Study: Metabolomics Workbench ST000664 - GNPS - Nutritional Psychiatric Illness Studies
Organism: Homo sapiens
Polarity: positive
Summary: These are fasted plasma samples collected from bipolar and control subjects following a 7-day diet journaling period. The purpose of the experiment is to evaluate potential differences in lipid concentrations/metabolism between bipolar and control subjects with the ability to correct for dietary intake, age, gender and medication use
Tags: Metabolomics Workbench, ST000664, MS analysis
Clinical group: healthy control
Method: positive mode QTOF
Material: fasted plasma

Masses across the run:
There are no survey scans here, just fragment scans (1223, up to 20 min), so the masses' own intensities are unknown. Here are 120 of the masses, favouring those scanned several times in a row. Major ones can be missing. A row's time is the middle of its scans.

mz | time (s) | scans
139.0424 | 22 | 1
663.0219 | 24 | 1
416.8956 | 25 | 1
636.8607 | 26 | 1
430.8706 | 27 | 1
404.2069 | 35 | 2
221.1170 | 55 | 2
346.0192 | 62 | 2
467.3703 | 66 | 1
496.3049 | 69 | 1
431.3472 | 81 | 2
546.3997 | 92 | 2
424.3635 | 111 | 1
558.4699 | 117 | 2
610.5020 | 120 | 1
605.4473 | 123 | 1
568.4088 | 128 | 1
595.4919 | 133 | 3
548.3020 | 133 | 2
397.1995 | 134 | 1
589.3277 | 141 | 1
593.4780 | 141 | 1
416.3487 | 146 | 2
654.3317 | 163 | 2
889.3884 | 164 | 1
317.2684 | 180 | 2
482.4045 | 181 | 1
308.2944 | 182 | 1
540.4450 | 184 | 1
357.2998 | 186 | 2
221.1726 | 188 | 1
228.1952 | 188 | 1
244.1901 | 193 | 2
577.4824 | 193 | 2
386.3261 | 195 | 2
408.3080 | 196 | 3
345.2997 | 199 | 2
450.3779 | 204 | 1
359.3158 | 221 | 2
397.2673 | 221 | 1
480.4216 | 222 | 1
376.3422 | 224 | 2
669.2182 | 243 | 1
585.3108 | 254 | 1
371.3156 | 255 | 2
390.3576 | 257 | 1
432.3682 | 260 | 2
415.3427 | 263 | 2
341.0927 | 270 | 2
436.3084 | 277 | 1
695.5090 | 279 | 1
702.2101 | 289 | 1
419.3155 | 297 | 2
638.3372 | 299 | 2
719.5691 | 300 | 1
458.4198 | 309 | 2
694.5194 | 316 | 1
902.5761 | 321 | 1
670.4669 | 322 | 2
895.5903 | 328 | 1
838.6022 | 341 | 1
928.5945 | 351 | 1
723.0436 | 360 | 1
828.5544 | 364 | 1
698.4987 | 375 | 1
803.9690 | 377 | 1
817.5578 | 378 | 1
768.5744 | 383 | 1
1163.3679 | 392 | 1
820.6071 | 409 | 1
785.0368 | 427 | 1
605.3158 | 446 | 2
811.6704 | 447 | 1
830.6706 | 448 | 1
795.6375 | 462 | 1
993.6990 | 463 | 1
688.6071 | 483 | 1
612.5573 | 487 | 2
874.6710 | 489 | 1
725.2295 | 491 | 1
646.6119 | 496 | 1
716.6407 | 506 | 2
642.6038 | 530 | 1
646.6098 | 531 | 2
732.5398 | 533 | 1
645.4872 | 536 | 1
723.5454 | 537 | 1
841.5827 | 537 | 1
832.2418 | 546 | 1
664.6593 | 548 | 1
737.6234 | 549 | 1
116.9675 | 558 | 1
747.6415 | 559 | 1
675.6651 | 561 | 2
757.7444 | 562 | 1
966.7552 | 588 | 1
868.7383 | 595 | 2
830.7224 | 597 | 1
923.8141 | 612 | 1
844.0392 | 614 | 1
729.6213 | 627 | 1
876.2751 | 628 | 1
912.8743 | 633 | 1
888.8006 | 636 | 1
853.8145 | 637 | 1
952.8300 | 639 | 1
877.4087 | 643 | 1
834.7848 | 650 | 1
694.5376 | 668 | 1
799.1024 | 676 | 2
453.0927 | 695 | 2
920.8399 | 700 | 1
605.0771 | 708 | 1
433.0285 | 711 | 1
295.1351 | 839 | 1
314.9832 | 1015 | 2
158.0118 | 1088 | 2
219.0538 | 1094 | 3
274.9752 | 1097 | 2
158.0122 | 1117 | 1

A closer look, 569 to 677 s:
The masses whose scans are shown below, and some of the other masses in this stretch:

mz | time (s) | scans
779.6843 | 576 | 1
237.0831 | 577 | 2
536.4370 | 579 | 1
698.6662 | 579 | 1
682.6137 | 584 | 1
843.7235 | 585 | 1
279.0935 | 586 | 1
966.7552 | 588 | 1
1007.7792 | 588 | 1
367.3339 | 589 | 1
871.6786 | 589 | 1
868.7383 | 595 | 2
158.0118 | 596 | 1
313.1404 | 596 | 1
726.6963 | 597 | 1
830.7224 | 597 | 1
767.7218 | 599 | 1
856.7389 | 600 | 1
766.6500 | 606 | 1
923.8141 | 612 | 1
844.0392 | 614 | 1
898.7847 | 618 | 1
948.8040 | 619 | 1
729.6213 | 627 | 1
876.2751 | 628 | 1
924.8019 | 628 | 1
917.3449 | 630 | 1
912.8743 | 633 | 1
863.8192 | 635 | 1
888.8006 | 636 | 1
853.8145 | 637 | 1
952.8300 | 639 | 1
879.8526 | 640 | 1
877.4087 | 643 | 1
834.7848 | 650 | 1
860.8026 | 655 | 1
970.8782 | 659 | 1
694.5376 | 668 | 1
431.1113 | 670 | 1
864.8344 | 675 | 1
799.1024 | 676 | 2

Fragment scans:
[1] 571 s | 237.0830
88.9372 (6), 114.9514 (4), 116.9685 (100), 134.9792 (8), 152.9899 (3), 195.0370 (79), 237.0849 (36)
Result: Likely inorganic or metal-containing ion. Confidence 0.93.

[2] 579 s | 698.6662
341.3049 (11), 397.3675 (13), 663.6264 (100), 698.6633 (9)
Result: Ion formula probably C43H88NO5+.
Peaks: m/z 341.3049 C21H41O3+; m/z 397.3675 C25H49O3+; m/z 663.6264 C43H83O4+ (loss of H2O + NH3); m/z 698.6633 precursor

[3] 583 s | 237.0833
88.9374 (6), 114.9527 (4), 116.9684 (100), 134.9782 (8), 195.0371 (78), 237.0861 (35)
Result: Likely inorganic or metal-containing ion. Confidence 0.93.

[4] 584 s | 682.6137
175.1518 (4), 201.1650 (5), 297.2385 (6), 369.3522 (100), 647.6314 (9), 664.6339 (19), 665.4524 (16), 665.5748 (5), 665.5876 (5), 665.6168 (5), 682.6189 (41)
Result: Ion formula probably C45H80NO3+. Another ion of the same compound would help confirm this. Confidence 0.70.
Peaks: m/z 201.1650 C15H21+; m/z 369.3522 C27H45+; m/z 665.5876 C45H77O3+ (loss of NH3); m/z 682.6189 precursor

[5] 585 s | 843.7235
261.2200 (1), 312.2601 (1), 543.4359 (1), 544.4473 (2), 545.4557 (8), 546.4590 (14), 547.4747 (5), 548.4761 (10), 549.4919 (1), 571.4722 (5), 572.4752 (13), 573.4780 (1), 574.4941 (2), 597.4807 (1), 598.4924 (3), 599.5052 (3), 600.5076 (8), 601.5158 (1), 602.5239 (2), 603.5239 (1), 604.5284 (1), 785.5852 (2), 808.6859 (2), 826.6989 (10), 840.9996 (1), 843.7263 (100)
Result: The ion is C53H96NO6+. The selected precursor is its M+1 isotope peak.

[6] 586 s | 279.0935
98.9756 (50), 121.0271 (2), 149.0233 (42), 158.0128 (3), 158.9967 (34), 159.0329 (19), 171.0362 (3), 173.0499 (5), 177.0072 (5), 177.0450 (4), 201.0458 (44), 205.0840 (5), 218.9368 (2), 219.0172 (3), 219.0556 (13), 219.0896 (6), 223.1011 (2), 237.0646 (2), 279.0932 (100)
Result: The ion is C18H16OP+. Some main peaks are unassigned, so the spectrum may be mixed.

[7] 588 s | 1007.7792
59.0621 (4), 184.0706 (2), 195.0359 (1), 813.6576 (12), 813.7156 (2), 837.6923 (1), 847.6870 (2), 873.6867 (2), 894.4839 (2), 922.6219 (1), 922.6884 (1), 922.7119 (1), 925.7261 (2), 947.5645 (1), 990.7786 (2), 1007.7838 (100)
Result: Ion formula probably C65H103N2O6+. Another ion of the same compound would help confirm this. Confidence 0.70.
Peaks: m/z 813.6576 C58H85O2+; m/z 847.6870 C55H91O6+; m/z 922.6884 C60H92NO6+ (loss of C5H11N); m/z 922.7119 C64H92NO3+; m/z 925.7261 C61H97O6+ (loss of C4H6N2); m/z 990.7786 C65H102N2O5+•; m/z 1007.7838 precursor

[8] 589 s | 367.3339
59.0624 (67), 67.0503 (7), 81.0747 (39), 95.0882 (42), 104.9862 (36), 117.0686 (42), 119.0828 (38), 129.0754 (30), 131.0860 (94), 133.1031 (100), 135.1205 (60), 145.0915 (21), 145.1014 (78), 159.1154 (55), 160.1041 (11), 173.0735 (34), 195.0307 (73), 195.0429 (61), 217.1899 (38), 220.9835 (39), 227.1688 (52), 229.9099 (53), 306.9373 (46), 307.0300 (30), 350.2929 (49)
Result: Low-mass fragments fit 145.1014 C11H13+, 131.0860 C10H11+.

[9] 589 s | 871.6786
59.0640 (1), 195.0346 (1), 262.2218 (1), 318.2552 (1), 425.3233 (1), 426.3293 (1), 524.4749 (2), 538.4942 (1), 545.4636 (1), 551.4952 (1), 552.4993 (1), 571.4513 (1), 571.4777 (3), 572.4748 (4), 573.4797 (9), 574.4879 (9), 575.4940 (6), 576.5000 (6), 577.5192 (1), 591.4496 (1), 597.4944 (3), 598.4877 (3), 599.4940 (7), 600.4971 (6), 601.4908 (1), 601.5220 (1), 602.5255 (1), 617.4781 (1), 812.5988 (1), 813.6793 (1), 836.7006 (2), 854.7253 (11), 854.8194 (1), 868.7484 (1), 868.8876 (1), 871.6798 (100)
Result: The ion is C55H92NaO6+. Another ion of the same compound would help confirm this.

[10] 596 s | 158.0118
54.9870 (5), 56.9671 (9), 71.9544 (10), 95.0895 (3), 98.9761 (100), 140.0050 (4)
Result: Likely inorganic or metal-containing ion. Confidence 0.80.

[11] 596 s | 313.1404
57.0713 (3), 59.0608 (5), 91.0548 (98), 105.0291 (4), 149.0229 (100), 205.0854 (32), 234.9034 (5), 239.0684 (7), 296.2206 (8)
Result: Low-mass fragments fit 91.0548 C7H7+. Tentative formulas, best first: C14H21N2O6+, score 0.25.

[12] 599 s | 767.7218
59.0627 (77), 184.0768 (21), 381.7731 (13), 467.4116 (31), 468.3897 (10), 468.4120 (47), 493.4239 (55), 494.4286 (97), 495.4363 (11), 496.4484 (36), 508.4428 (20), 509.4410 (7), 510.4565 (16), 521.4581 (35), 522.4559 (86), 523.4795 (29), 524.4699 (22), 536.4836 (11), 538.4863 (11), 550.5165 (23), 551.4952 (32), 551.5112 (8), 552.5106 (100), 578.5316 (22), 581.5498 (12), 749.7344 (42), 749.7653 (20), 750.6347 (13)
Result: The ion is C47H95N2O5+. Another ion of the same compound would help confirm this.

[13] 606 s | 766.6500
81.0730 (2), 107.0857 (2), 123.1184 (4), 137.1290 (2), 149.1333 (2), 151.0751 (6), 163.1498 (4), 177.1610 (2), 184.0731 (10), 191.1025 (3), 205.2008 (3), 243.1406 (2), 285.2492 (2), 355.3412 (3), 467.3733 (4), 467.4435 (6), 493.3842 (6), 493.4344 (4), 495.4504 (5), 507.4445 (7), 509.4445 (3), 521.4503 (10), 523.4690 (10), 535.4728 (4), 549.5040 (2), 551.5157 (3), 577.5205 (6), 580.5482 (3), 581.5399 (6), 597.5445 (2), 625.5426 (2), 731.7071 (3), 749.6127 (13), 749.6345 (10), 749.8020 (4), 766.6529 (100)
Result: Low-mass fragments fit 149.1333 C11H17+, 107.0857 C8H11+.

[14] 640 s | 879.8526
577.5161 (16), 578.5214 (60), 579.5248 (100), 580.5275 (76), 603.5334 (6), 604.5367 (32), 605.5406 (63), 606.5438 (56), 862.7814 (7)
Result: Ion formula probably C56H112NO5+. The selected precursor is its M+1 isotope peak.

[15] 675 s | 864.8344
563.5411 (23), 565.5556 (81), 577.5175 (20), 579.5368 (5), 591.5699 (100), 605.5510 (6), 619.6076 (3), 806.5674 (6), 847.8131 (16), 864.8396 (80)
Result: Ion formula probably C55H110NO5+.
Peaks: m/z 563.5411 C37H71O3+; m/z 565.5556 C37H73O3+; m/z 579.5368 C37H71O4+; m/z 591.5699 C39H75O3+; m/z 847.8131 C55H107O5+ (loss of NH3); m/z 864.8396 precursor

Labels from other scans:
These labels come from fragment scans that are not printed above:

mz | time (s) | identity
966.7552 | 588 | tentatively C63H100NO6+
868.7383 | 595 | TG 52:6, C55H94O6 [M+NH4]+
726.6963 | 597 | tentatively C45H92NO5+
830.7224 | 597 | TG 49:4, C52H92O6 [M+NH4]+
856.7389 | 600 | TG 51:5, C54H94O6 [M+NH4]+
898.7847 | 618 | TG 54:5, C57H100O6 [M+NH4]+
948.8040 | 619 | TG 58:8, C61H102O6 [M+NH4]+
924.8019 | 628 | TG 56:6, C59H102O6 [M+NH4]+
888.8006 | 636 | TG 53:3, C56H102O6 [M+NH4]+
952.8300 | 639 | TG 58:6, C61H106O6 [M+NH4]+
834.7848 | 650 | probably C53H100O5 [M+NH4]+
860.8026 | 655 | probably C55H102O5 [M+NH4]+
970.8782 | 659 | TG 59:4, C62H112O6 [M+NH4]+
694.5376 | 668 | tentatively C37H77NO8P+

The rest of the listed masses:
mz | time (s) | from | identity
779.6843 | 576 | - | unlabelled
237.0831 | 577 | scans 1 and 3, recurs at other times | probably an inorganic or metal-containing ion (perhaps background, or a peak's tail)
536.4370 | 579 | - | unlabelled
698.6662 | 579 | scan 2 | tentatively C43H88NO5+
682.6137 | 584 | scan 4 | tentatively C45H80NO3+
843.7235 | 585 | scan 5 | perhaps an isotope peak of C53H96NO6+
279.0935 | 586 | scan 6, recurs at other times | probably C18H16OP+ (the spectrum may be mixed) (perhaps background, or a peak's tail)
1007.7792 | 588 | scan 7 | tentatively C65H103N2O6+
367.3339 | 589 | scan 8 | unlabelled
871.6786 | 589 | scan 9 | probably C55H92NaO6+
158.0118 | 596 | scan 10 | probably an inorganic or metal-containing ion
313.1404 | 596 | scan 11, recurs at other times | unlabelled (perhaps background, or a peak's tail)
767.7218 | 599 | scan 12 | probably C47H95N2O5+
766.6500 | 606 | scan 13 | unlabelled
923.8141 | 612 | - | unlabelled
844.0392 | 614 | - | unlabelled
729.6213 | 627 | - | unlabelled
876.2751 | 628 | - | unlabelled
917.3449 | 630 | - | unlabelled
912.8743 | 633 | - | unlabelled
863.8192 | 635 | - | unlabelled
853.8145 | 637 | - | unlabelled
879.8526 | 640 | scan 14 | perhaps an isotope peak of C56H112NO5+
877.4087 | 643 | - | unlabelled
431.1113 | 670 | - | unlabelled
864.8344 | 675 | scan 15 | tentatively C55H110NO5+
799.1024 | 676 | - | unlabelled